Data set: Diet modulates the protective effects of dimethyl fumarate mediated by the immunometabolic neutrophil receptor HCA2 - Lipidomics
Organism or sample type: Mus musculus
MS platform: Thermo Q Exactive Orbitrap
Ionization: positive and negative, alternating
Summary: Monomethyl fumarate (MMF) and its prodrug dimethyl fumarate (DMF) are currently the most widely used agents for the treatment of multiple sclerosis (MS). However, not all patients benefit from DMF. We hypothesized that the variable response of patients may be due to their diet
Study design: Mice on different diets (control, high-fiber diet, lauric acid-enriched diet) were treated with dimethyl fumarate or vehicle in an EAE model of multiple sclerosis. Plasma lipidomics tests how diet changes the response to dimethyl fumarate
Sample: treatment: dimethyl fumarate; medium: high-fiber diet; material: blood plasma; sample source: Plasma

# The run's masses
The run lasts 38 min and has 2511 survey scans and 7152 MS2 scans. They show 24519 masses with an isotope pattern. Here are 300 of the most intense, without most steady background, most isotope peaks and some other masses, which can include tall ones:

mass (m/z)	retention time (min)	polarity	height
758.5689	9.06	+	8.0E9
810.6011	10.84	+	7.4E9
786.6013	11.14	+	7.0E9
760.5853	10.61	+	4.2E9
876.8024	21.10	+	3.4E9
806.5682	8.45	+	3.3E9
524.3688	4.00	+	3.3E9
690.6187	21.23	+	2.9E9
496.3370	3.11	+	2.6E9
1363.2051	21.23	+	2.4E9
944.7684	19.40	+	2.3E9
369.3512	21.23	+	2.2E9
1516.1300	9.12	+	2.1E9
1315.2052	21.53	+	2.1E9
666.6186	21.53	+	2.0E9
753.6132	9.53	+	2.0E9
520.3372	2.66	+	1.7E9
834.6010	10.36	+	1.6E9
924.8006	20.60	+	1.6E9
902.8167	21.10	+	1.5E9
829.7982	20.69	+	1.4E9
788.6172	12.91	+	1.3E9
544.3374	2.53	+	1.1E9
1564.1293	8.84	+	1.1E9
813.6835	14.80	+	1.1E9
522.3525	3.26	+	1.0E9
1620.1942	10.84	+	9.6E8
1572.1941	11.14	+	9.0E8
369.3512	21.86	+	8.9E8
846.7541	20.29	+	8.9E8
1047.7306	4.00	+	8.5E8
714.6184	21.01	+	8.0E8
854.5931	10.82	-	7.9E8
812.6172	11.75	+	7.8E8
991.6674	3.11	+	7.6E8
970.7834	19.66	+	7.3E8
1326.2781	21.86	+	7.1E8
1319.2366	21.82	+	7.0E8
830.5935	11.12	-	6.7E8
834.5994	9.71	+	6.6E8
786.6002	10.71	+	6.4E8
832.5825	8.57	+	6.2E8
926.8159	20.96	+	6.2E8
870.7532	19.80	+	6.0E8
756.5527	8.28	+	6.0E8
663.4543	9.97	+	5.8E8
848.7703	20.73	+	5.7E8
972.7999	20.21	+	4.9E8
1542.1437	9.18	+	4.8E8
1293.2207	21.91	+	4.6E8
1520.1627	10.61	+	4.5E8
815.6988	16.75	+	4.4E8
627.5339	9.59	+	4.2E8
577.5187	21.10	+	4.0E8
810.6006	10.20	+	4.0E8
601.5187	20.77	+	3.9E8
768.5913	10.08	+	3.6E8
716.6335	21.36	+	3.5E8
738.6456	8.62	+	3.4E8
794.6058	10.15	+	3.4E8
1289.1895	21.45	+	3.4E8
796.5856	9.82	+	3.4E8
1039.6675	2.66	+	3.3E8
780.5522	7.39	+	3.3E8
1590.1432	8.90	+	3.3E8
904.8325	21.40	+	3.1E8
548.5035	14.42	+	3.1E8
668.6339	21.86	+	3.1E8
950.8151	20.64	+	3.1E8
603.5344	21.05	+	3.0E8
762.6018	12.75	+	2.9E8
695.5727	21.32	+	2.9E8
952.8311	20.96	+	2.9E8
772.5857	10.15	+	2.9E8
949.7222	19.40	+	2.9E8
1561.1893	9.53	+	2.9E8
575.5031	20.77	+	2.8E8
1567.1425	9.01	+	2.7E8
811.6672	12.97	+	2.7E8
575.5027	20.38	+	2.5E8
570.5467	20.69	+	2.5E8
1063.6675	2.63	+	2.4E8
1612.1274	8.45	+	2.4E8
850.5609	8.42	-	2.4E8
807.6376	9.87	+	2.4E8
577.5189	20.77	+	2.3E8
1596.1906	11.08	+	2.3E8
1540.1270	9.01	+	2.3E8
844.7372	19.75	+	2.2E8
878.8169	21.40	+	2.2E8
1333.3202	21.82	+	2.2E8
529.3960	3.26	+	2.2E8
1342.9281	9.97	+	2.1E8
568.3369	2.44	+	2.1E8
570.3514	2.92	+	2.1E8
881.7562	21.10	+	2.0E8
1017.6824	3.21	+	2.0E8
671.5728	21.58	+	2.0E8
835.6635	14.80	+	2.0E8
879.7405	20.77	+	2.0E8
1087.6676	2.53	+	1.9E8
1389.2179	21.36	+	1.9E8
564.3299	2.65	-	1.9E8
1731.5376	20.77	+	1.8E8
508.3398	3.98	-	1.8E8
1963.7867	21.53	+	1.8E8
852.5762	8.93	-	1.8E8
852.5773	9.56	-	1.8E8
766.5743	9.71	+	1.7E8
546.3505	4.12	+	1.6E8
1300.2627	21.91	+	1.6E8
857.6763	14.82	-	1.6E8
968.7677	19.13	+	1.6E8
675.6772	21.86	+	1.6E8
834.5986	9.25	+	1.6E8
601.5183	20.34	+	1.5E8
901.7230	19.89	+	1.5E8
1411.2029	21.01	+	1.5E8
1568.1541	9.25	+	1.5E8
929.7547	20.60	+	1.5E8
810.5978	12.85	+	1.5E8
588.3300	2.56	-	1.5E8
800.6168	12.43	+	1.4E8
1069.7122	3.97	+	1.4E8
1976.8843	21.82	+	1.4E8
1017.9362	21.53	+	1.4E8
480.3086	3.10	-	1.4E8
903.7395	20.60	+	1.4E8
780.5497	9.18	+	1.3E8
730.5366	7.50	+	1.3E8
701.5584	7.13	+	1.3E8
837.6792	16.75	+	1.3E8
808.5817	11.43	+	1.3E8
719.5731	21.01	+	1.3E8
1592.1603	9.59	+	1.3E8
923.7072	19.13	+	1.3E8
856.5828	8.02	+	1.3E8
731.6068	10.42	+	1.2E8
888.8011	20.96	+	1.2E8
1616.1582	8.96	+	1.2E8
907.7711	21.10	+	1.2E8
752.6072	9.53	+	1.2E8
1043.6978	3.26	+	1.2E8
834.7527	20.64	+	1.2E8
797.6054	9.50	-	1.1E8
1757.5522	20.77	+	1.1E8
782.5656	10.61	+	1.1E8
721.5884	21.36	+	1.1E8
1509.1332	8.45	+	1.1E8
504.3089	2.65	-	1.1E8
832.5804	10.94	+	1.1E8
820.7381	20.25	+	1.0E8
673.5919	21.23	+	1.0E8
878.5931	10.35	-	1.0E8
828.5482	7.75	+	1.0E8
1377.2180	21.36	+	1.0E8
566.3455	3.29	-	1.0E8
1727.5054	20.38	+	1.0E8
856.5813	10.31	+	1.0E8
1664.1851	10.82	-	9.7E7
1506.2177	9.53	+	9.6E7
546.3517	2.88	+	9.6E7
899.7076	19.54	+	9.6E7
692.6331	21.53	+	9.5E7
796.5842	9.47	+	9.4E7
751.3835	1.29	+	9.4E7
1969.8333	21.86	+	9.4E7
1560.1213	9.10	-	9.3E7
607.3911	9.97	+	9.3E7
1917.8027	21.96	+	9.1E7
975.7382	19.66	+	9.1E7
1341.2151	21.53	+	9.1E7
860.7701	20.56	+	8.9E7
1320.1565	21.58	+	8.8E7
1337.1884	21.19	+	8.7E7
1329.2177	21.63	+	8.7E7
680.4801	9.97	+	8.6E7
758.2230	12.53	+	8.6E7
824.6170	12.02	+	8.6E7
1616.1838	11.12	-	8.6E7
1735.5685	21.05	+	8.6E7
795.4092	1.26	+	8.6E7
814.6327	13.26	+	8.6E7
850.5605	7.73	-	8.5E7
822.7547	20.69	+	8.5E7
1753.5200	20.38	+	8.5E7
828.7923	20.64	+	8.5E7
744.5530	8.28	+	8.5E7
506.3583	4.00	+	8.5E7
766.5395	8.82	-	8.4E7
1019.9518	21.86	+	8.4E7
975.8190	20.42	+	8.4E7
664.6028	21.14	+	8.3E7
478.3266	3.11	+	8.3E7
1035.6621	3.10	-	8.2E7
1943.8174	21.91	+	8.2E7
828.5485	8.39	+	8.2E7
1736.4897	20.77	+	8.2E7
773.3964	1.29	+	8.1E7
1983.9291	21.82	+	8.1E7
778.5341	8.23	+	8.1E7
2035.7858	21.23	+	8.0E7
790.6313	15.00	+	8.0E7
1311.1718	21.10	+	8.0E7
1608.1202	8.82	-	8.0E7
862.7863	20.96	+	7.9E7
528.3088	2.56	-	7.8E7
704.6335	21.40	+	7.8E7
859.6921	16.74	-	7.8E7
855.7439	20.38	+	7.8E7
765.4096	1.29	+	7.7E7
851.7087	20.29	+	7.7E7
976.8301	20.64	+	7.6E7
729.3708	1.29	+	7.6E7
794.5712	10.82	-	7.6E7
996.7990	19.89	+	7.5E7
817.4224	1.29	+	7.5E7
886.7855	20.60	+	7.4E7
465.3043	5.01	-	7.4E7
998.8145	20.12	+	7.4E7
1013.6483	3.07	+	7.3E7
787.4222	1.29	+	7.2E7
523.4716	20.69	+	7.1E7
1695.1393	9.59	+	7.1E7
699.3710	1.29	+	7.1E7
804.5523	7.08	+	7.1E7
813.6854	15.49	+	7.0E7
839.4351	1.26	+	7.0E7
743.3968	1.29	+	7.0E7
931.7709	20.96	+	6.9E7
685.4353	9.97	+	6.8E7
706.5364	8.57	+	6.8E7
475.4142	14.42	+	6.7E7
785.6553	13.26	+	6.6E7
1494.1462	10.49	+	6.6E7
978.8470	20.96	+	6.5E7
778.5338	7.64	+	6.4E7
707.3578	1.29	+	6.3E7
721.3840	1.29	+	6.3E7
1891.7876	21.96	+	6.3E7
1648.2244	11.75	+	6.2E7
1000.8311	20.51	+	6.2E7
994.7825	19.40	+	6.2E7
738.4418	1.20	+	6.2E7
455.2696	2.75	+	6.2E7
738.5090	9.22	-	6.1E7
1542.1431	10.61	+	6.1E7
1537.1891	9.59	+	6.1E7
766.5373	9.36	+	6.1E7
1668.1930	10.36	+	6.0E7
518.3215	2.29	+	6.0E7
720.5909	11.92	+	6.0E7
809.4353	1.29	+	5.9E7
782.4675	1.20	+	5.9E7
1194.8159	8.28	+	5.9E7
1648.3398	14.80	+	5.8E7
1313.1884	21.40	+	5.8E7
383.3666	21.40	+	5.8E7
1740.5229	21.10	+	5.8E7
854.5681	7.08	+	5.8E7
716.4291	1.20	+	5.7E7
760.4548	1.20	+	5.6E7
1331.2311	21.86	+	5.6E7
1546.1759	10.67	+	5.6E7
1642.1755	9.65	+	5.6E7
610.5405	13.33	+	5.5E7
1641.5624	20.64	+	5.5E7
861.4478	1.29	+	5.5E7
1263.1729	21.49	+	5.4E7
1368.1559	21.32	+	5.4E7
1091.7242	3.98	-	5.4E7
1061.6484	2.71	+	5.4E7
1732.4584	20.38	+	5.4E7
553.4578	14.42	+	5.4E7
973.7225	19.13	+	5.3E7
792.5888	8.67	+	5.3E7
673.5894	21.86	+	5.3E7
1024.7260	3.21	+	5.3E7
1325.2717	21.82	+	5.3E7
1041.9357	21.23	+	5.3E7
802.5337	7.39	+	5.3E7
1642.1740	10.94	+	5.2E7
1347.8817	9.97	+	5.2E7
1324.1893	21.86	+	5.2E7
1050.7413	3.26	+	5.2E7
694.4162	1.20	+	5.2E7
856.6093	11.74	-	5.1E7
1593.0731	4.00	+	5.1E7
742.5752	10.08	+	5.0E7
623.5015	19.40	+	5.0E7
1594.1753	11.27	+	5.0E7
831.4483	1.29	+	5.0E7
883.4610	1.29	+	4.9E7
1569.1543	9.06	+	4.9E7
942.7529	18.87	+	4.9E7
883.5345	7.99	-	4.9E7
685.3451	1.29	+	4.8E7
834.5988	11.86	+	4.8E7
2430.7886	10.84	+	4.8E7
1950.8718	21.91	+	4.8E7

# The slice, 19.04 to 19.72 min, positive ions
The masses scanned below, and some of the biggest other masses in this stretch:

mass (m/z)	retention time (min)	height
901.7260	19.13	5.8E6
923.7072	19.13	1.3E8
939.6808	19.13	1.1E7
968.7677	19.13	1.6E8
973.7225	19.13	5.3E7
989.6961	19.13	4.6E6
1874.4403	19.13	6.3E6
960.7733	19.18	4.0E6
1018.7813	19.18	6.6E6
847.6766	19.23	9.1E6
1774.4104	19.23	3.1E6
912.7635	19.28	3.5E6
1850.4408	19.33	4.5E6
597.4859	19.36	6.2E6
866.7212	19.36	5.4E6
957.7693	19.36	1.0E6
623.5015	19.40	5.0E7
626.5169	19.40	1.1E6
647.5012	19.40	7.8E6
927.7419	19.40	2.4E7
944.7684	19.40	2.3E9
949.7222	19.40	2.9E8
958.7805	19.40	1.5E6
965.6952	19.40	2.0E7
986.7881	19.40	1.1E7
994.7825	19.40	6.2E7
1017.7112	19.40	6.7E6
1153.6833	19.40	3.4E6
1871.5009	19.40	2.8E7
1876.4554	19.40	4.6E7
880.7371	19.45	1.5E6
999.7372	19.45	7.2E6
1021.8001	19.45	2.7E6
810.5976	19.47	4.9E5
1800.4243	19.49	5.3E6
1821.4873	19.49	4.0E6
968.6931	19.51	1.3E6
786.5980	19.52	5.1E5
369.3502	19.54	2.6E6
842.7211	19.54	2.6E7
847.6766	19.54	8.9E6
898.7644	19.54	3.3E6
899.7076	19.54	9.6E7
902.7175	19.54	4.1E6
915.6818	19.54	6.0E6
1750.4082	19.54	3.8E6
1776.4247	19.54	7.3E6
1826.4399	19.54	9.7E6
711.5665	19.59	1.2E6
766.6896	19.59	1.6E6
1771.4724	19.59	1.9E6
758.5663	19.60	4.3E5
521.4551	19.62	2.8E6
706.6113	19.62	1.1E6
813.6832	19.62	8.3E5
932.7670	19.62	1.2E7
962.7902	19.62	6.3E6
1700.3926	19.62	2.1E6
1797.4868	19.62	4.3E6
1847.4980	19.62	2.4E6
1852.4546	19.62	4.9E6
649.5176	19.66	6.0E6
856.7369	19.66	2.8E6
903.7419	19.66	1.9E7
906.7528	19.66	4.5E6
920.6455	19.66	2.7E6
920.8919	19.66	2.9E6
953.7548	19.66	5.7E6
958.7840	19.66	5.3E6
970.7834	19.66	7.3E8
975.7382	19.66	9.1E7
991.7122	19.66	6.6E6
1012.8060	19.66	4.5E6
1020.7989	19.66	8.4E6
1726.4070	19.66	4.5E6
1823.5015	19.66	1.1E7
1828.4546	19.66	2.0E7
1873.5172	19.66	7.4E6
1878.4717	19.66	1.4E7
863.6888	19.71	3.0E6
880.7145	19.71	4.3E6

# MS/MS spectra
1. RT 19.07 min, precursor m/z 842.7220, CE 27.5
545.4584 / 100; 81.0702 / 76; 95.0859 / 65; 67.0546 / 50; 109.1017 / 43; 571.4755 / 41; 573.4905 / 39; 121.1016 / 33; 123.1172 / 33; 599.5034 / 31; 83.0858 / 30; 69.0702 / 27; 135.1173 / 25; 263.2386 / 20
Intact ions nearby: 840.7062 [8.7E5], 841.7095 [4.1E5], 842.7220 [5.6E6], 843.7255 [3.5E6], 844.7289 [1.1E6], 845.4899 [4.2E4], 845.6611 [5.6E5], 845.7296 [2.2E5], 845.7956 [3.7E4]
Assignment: triacylglycerol; TG 50:5; C53H92O6; [M+NH4]+.
Peak assignments: 599.5034 C39H67O4+; 573.4905 C37H65O4+; 571.4755 C37H63O4+; 545.4584 C35H61O4+; 263.2386 C18H31O+; 135.1173 C10H15+; 123.1172 C9H15+; 121.1016 C9H13+; 109.1017 C8H13+; 95.0859 C7H11+; 83.0858 C6H11+; 81.0702 C6H9+; 69.0702 C5H9+; 67.0546 C5H7+

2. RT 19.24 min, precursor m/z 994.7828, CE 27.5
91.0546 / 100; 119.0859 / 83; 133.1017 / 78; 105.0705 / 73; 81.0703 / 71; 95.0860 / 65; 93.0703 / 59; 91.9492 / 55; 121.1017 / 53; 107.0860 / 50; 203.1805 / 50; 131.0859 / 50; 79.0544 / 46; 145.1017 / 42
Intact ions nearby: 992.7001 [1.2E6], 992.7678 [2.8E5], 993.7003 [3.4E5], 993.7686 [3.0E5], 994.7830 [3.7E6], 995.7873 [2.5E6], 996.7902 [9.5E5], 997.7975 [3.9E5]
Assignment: Ion formula probably C65H104NO6+.
Peak assignments: 203.1805 C15H23+; 145.1017 C11H13+; 133.1017 C10H13+; 131.0859 C10H11+; 121.1017 C9H13+; 119.0859 C9H11+; 107.0860 C8H11+; 105.0705 C8H9+; 95.0860 C7H11+; 93.0703 C7H9+; 91.0546 C7H7+; 81.0703 C6H9+; 79.0544 C6H7+

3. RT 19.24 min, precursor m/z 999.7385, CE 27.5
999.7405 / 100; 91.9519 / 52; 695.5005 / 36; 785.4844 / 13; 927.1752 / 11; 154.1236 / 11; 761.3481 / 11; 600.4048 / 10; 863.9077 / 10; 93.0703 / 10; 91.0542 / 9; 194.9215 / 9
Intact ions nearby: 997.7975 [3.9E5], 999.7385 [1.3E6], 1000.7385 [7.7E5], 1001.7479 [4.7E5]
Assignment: Composition C65H100NaO6+; not identified further. This ion alone may not settle the call.

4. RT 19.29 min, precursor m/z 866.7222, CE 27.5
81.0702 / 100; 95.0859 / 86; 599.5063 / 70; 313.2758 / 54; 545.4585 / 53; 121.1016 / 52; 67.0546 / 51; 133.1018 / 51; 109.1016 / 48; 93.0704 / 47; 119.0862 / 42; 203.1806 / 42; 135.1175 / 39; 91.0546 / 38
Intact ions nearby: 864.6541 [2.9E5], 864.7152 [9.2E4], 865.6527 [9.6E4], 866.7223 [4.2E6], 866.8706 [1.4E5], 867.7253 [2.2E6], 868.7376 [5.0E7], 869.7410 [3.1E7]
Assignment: triacylglycerol; TG 52:7; C55H92O6; [M+NH4]+.
Peak assignments: 599.5063 C39H67O4+; 545.4585 C35H61O4+; 313.2758 C19H37O3+; 203.1806 C15H23+; 135.1175 C10H15+; 133.1018 C10H13+; 121.1016 C9H13+; 119.0862 C9H11+; 109.1016 C8H13+; 95.0859 C7H11+; 93.0704 C7H9+; 91.0546 C7H7+; 81.0702 C6H9+; 67.0546 C5H7+

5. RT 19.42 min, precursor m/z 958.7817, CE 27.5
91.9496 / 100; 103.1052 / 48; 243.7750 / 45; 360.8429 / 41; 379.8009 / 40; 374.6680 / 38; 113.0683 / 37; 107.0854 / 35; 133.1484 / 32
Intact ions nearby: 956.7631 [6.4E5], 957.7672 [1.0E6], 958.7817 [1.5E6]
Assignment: Ion formula probably C62H104NO6+. Some main peaks are unassigned, so the spectrum may be mixed.

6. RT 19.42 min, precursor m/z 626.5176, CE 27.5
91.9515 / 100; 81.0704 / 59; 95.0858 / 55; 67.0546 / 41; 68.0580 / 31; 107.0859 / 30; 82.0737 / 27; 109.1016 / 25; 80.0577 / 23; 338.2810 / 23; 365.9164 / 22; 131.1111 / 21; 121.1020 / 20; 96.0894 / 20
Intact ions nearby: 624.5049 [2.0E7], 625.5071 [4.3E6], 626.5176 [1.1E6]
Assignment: Ion formula probably C33H72NO9+. The call may need more than this one scan. Some main peaks are unassigned, so the spectrum may be mixed.

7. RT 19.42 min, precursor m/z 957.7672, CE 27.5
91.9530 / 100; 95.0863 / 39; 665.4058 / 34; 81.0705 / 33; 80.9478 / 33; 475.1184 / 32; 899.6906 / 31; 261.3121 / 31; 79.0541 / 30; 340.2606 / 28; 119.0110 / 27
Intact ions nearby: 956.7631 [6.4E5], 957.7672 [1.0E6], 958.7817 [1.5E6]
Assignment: Ion formula probably C61H101N2O6+. This ion alone may not settle the call. Some main peaks are unassigned, so the spectrum may be mixed.

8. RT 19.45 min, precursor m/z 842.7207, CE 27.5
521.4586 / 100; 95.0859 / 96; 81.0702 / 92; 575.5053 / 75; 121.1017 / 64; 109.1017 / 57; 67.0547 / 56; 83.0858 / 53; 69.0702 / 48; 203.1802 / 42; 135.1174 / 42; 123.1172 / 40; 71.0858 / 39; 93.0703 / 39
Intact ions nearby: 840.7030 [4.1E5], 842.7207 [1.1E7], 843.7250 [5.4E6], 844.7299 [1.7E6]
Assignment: triacylglycerol; TG 50:5; C53H92O6; [M+NH4]+.
Peak assignments: 575.5053 C37H67O4+; 521.4586 C33H61O4+; 203.1802 C15H23+; 135.1174 C10H15+; 123.1172 C9H15+; 121.1017 C9H13+; 109.1017 C8H13+; 95.0859 C7H11+; 93.0703 C7H9+; 83.0858 C6H11+; 81.0702 C6H9+; 71.0858 C5H11+; 69.0702 C5H9+; 67.0547 C5H7+

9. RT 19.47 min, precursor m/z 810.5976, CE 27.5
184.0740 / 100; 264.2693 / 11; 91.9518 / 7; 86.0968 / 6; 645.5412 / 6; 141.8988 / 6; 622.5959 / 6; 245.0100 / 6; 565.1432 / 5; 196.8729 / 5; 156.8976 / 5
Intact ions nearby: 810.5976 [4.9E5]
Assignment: Lipid: PC 38:4 (C46H84NO8P, [M+H]+). Only the total of carbons and double bonds is known.
Peak assignments: 645.5412 C41H74O3P+ loss of C5H11NO5; 622.5959 C43H76NO+ loss of C3H9O7P; 264.2693 C18H34N+; 184.0740 C5H15NO4P+; 86.0968 C5H12N+

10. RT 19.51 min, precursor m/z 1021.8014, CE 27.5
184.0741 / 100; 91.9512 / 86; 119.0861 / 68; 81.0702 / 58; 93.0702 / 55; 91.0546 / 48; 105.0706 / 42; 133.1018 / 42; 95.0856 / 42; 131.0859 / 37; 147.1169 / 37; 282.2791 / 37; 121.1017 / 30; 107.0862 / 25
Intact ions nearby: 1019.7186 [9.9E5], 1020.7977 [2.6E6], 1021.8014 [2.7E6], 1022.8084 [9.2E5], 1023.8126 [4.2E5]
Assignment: Fragments with one fitting formula: 133.1018 C10H13+, 131.0859 C10H11+, 121.1017 C9H13+, 119.0861 C9H11+, 107.0862 C8H11+, 105.0706 C8H9+, 95.0856 C7H11+, 93.0702 C7H9+, 91.0546 C7H7+, 81.0702 C6H9+. Possible markers: 91.0546 (benzyl or tropylium).

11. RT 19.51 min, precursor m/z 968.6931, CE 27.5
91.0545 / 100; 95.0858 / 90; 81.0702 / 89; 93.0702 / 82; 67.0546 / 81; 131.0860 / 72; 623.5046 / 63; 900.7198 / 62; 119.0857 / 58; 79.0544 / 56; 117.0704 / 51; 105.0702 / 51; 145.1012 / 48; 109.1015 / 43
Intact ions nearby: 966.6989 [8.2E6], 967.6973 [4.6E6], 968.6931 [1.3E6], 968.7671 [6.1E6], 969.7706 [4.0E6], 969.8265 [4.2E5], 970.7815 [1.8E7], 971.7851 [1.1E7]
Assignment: Fragments with one fitting formula: 131.0860 C10H11+, 119.0857 C9H11+, 117.0704 C9H9+, 109.1015 C8H13+, 105.0702 C8H9+, 95.0858 C7H11+, 93.0702 C7H9+, 91.0545 C7H7+, 81.0702 C6H9+, 79.0544 C6H7+, 67.0546 C5H7+. Possible markers: 91.0545 (benzyl or tropylium). The spectrum may be mixed.

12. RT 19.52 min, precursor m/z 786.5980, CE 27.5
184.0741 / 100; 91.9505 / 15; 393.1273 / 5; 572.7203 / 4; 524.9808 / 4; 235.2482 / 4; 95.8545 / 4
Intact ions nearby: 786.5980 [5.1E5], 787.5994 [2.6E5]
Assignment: PC 36:2, C44H84NO8P, [M+H]+; phosphatidylcholine by its class-specific fragments. Only the total of carbons and double bonds is known.
Peak assignments: 184.0741 C5H15NO4P+

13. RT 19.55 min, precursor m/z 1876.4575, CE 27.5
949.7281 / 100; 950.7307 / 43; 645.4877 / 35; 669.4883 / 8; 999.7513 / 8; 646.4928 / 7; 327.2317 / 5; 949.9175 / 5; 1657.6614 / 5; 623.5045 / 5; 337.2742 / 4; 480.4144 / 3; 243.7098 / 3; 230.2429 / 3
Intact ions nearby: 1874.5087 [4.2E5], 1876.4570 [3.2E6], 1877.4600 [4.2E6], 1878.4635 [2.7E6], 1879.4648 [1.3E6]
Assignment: Composition C122H196NaO12+; not identified further. This ion alone may not settle the call. Some main peaks are unassigned, so the spectrum may be mixed.

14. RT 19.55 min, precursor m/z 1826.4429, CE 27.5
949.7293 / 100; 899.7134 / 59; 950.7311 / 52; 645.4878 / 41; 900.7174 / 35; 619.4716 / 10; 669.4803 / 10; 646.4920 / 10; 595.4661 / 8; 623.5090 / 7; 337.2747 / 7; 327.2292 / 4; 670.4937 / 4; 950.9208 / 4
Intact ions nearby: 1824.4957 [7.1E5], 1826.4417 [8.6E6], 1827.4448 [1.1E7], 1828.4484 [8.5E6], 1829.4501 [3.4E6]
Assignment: Ion formula probably C120H193O12+. This ion alone may not settle the call. Some main peaks are unassigned, so the spectrum may be mixed.

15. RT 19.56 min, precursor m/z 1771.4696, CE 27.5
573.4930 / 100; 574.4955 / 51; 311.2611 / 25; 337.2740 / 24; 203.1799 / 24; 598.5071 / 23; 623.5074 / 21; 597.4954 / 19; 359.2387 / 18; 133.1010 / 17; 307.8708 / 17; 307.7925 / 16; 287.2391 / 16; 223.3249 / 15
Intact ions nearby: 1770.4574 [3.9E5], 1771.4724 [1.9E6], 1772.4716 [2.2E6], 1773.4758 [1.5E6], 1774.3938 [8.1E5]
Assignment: Composition C114H196NO12+; not identified further. This ion alone may not settle the call. Some main peaks are unassigned, so the spectrum may be mixed.

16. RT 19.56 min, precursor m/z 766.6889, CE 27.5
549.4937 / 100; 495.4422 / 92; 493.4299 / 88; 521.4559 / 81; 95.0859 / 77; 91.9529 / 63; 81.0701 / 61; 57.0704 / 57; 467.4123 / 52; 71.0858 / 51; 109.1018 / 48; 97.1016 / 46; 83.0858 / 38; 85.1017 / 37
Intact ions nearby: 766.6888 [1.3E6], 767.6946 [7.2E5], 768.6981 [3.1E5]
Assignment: [M+NH4]+ of TG 44:1, C47H88O6 (rule-based lipid annotation).
Peak assignments: 549.4937 C35H65O4+; 521.4559 C33H61O4+; 495.4422 C31H59O4+; 493.4299 C31H57O4+; 467.4123 C29H55O4+; 109.1018 C8H13+; 97.1016 C7H13+; 95.0859 C7H11+; 85.1017 C6H13+; 83.0858 C6H11+; 81.0701 C6H9+; 71.0858 C5H11+; 57.0704 C4H9+

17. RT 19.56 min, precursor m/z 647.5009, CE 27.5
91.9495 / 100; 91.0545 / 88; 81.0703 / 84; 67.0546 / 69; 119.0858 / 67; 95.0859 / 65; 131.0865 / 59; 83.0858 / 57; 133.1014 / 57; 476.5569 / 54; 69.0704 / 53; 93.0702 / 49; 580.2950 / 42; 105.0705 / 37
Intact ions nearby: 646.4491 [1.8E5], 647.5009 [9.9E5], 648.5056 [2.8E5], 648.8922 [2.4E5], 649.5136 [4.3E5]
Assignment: Ion formula probably C43H67O4+. This scan alone may not settle the call. (p = 0.86).
Peak assignments: 133.1014 C10H13+; 131.0865 C10H11+; 119.0858 C9H11+; 105.0705 C8H9+; 95.0859 C7H11+; 93.0702 C7H9+; 91.0545 C7H7+; 83.0858 C6H11+; 81.0703 C6H9+; 69.0704 C5H9+; 67.0546 C5H7+

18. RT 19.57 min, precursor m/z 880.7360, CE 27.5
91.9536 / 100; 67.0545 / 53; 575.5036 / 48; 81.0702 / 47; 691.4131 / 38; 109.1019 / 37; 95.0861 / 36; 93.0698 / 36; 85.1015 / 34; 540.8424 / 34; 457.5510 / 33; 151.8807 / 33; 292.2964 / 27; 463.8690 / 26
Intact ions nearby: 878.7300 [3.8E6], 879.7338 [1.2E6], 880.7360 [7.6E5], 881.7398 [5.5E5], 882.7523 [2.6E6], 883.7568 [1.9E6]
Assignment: Ion formula probably C56H98NO6+. Some main peaks are unassigned, so the spectrum may be mixed.

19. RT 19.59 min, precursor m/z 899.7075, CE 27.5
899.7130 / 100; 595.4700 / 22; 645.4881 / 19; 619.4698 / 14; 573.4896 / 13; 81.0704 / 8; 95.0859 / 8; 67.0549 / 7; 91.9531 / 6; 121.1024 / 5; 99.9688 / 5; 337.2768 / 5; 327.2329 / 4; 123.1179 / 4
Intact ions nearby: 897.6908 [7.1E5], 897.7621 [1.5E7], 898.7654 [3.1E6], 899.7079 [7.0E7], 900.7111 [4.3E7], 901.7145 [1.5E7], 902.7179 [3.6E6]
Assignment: Ion formula probably C57H96NaO6+.
Peak assignments: 899.7130 precursor; 337.2768 C21H37O3+; 123.1179 C9H15+; 121.1024 C9H13+; 95.0859 C7H11+; 81.0704 C6H9+; 67.0549 C5H7+

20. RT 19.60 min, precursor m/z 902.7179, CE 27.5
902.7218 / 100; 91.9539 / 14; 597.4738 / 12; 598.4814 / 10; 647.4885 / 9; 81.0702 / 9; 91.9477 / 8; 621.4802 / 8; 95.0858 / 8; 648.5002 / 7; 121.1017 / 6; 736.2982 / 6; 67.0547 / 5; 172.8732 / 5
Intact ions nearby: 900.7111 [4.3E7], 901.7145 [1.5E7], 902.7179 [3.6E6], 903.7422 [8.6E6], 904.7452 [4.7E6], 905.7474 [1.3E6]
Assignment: Ion formula probably C56H97NNaO6+. This ion alone may not settle the call. (p = 0.70).
Peak assignments: 902.7218 precursor; 121.1017 C9H13+; 95.0858 C7H11+; 81.0702 C6H9+; 67.0547 C5H7+

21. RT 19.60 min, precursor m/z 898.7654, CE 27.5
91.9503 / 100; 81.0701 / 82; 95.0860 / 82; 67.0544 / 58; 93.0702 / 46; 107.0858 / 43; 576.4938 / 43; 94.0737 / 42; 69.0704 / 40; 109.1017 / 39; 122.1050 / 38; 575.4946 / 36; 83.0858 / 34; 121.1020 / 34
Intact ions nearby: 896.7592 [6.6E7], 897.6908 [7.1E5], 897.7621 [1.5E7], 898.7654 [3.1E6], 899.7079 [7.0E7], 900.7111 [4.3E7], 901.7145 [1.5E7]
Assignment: Fragments with one fitting formula: 121.1020 C9H13+, 109.1017 C8H13+, 107.0858 C8H11+, 95.0860 C7H11+, 93.0702 C7H9+, 83.0858 C6H11+, 81.0701 C6H9+, 69.0704 C5H9+, 67.0544 C5H7+.

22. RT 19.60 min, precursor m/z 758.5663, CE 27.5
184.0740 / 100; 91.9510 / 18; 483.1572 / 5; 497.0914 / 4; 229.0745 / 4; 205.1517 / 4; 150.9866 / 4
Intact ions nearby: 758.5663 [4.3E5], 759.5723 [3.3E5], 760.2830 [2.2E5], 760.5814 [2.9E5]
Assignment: [M+H]+ of PC 34:2, C42H80NO8P (rule-based lipid annotation). Only the total of carbons and double bonds is known.
Peak assignments: 184.0740 C5H15NO4P+

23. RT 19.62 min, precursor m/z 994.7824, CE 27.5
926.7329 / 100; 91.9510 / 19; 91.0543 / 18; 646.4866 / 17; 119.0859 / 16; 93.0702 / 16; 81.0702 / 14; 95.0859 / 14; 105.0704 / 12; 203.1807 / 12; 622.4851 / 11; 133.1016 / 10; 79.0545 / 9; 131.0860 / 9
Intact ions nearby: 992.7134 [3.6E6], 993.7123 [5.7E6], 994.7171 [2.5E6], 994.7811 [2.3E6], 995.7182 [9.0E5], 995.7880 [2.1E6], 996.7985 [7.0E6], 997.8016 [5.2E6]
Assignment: Composition C65H104NO6+; not identified further. (p = 0.98) Class: Glycerolipids. This scan alone may not settle the call. The spectrum may be mixed.
Peak assignments: 926.7329 C60H96NO6+ loss of C5H8; 646.4866 C42H64NO4+; 622.4851 C40H64NO4+; 203.1807 C15H23+; 133.1016 C10H13+; 131.0860 C10H11+; 119.0859 C9H11+; 105.0704 C8H9+; 95.0859 C7H11+; 93.0702 C7H9+; 91.0543 C7H7+; 81.0702 C6H9+; 79.0545 C6H7+

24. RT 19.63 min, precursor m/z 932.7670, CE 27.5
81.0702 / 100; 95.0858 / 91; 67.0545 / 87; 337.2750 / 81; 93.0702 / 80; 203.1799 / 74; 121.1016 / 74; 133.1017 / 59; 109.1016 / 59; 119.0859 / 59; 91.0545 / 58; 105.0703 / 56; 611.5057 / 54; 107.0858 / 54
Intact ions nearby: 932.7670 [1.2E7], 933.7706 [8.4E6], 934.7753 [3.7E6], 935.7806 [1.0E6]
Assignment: [M+NH4]+ of TG 57:9, C60H98O6 (rule-based lipid annotation).
Peak assignments: 611.5057 C40H67O4+; 337.2750 C21H37O3+; 203.1799 C15H23+; 133.1017 C10H13+; 121.1016 C9H13+; 119.0859 C9H11+; 109.1016 C8H13+; 107.0858 C8H11+; 105.0703 C8H9+; 95.0858 C7H11+; 93.0702 C7H9+; 91.0545 C7H7+; 81.0702 C6H9+; 67.0545 C5H7+

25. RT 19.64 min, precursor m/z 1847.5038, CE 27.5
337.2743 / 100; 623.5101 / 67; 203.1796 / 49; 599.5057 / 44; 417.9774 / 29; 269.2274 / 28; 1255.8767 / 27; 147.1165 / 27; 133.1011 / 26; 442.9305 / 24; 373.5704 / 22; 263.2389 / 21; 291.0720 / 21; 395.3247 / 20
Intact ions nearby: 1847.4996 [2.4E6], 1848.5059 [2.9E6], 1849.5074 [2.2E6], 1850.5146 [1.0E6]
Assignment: Ion formula probably C120H200NO12+. This ion alone may not settle the call. Some main peaks are unassigned, so the spectrum may be mixed.

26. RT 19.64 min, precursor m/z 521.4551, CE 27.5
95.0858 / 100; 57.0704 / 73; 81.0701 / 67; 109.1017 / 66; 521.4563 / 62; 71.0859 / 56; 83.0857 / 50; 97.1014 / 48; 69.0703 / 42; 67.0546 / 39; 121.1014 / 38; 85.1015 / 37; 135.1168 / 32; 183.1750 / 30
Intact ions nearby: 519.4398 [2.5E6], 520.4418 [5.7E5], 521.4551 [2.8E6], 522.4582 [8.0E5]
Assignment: Comes out with scan 16, whose fragments include this mass, so it may be a piece formed before the scan. Without that clue: Ion C33H61O4+, likely [M+H-H2O]+ of C33H62O5; structure open. (p = 0.97). Class: Glycerolipids.
Peak assignments: 521.4563 precursor; 183.1750 C12H23O+; 135.1168 C10H15+; 121.1014 C9H13+; 109.1017 C8H13+; 97.1014 C7H13+; 95.0858 C7H11+; 85.1015 C6H13+; 83.0857 C6H11+; 81.0701 C6H9+; 71.0859 C5H11+; 69.0703 C5H9+; 67.0546 C5H7+; 57.0704 C4H9+

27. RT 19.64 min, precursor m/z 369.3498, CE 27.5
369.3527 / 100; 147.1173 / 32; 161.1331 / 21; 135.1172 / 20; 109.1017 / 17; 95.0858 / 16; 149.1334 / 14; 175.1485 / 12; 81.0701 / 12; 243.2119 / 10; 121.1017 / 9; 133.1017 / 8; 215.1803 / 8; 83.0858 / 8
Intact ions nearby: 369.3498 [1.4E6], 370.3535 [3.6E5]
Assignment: Composition C27H45+; not identified further. (p = 1.00). Class: Steroids and steroid derivatives.
Peak assignments: 369.3527 precursor; 243.2119 C18H27+ loss of C9H18; 215.1803 C16H23+ loss of C11H22; 175.1485 C13H19+ loss of C14H26; 161.1331 C12H17+; 149.1334 C11H17+; 147.1173 C11H15+; 135.1172 C10H15+; 133.1017 C10H13+; 121.1017 C9H13+; 109.1017 C8H13+; 95.0858 C7H11+; 83.0858 C6H11+; 81.0701 C6H9+

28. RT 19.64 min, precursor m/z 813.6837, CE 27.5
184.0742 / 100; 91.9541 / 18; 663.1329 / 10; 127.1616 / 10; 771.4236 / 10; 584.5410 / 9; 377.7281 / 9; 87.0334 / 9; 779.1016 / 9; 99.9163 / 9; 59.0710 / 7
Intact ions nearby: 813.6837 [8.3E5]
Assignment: [M+H]+ of SM 42:2;O2, C47H93N2O6P (rule-based lipid annotation).
Peak assignments: 184.0742 C5H15NO4P+

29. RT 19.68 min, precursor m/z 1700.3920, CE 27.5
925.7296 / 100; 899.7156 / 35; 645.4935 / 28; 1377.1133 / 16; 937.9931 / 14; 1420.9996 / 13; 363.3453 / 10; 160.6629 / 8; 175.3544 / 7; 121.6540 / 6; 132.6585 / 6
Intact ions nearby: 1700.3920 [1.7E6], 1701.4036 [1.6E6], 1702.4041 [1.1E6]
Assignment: Ion formula probably C108H188NaO12+. This ion alone may not settle the call. Some main peaks are unassigned, so the spectrum may be mixed.

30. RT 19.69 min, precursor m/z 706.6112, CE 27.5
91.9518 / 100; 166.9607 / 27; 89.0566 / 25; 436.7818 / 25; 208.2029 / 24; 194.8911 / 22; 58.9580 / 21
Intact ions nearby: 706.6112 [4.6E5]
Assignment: Ion formula probably C47H80NO3+. This ion alone may not settle the call. Some main peaks are unassigned, so the spectrum may be mixed.

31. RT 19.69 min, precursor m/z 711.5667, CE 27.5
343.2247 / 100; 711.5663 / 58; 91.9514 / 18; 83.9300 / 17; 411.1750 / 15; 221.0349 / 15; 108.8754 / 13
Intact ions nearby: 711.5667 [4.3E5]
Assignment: Likely the lipid CE 20:4;O (C47H76O3, [M+Na]+). This scan alone may not settle the call. (p = 0.74).
Peak assignments: 711.5663 precursor; 343.2247 C20H32NaO3+

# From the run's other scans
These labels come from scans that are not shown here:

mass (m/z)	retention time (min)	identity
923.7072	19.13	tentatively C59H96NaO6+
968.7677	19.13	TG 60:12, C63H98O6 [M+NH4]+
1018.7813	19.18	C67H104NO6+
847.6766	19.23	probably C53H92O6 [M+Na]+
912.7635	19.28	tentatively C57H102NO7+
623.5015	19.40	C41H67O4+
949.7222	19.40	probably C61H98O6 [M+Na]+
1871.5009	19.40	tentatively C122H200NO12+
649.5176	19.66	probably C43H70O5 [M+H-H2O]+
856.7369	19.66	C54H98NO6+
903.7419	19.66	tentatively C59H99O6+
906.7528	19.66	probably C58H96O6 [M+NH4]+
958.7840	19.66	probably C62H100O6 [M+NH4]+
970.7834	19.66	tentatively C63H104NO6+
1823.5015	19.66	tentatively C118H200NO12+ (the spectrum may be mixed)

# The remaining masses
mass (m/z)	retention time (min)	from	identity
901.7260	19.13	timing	probably [M+H]+ of the molecule that gives 923.7072 (tentatively C59H96O6)
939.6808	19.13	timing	probably [M+K]+ of the molecule that gives 923.7072 (tentatively C59H96O6)
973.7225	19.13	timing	probably [M+Na]+ of the molecule that gives 968.7677 (TG 60:12)
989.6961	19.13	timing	probably [M+K]+ of the molecule that gives 968.7677 (TG 60:12)
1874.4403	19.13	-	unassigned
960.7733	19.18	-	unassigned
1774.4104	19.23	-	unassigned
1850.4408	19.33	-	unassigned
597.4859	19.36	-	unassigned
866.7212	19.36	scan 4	TG 52:7, C55H92O6 [M+NH4]+
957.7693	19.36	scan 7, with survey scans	probably an isotope peak of 956.7653, and not the ion that its scan alone suggests
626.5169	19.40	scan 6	tentatively C33H72NO9+ (the spectrum may be mixed)
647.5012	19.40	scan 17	tentatively C43H67O4+
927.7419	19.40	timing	probably [M+H]+ of the molecule that gives 949.7222 (C61H98O6)
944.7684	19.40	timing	probably [M+NH4]+ of the molecule that gives 949.7222 (C61H98O6)
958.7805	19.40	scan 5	tentatively C62H104NO6+ (the spectrum may be mixed)
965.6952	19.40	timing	probably [M+K]+ of the molecule that gives 949.7222 (C61H98O6)
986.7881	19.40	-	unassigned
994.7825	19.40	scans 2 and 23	tentatively C65H104NO6+
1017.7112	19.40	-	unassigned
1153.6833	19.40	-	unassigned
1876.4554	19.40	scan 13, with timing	probably [2M+Na]+ of the molecule that gives 949.7222 (C61H98O6)
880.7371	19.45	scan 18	tentatively C56H98NO6+ (the spectrum may be mixed)
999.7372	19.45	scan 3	probably C65H100NaO6+
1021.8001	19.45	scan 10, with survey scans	probably an isotope peak of 1020.7988
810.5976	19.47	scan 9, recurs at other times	PC 38:4, C46H84NO8P [M+H]+ (perhaps background, or a peak's tail)
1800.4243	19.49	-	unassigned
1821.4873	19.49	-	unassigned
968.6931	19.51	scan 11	unassigned
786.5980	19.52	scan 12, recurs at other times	PC 36:2, C44H84NO8P [M+H]+ (perhaps background, or a peak's tail)
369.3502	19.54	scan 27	C27H45+
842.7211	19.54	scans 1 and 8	TG 50:5, C53H92O6 [M+NH4]+
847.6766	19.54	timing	probably [M+Na]+ of the molecule that gives 842.7211 (TG 50:5)
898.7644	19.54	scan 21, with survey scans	probably an isotope peak of 894.7527
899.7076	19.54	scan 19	tentatively C57H96NaO6+, which with 915.6818 and 1776.4247 fits [M+Na]+ of C57H96O6
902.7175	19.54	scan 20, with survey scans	probably an isotope peak of 899.7076, and not the ion that its scan alone suggests
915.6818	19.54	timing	probably [M+K]+ of the molecule that gives 899.7076 (tentatively C57H96O6)
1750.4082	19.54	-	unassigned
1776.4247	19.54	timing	probably [2M+Na]+ of the molecule that gives 899.7076 (tentatively C57H96O6)
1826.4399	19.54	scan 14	tentatively C120H193O12+ (the spectrum may be mixed)
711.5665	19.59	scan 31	likely CE 20:4;O, C47H76O3 [M+Na]+
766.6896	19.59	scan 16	TG 44:1, C47H88O6 [M+NH4]+
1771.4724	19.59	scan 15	probably C114H196NO12+ (the spectrum may be mixed)
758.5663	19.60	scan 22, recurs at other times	PC 34:2, C42H80NO8P [M+H]+ (perhaps background, or a peak's tail)
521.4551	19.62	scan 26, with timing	C33H61O4+, probably an in-source fragment of the molecule that gives 766.6896 (TG 44:1)
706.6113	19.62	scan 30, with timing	probably [M+NH4]+ of the molecule that gives 711.5665 (likely CE 20:4;O)
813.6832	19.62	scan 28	SM 42:2;O2, C47H93N2O6P [M+H]+
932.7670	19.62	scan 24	TG 57:9, C60H98O6 [M+NH4]+
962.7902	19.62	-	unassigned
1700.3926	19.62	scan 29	tentatively C108H188NaO12+ (the spectrum may be mixed)
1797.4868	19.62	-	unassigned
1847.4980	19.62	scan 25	tentatively C120H200NO12+ (the spectrum may be mixed)
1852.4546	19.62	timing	probably [2M+Na]+ of the molecule that gives 932.7670 (TG 57:9)
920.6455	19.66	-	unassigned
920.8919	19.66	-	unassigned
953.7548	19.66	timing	probably [M+H]+ of the molecule that gives 970.7834 (tentatively C63H100O6)
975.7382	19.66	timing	probably [M+Na]+ of the molecule that gives 970.7834 (tentatively C63H100O6)
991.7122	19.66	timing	probably [M+K]+ of the molecule that gives 970.7834 (tentatively C63H100O6)
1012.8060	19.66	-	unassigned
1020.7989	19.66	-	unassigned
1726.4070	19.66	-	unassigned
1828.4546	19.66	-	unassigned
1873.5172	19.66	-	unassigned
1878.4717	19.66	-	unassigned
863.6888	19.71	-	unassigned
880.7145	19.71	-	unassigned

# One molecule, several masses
- At 19.13 min, 3 masses probably come from one molecule, TG 60:12 (C63H98O6): 968.7677 [M+NH4]+, 973.7225 [M+Na]+ and 989.6961 [M+K]+.
- At 19.13 min, 3 masses probably come from one molecule, C59H96O6: 923.7072 [M+Na]+, 901.7260 [M+H]+ and 939.6808 [M+K]+.
- At 19.40 min, 5 masses probably come from one molecule, C61H98O6: 949.7222 [M+Na]+, 927.7419 [M+H]+, 944.7684 [M+NH4]+, 965.6952 [M+K]+ and 1876.4554 [2M+Na]+.
- At 19.54 min, 2 masses probably come from one molecule, TG 50:5 (C53H92O6): 842.7211 [M+NH4]+ and 847.6766 [M+Na]+.
- At 19.54 min, 3 masses probably come from one molecule, C57H96O6: 899.7076 [M+Na]+, 915.6818 [M+K]+ and 1776.4247 [2M+Na]+.
- At 19.59 min, 2 masses probably come from one molecule, TG 44:1 (C47H88O6): 766.6896 [M+NH4]+ and 521.4551 fragment.
- At 19.59 min, 2 masses probably come from one molecule, likely CE 20:4;O (C47H76O3): 711.5665 [M+Na]+ and 706.6113 [M+NH4]+.
- At 19.62 min, 2 masses probably come from one molecule, TG 57:9 (C60H98O6): 932.7670 [M+NH4]+ and 1852.4546 [2M+Na]+.
- At 19.66 min, 4 masses probably come from one molecule, C63H100O6: 970.7834 [M+NH4]+, 953.7548 [M+H]+, 975.7382 [M+Na]+ and 991.7122 [M+K]+.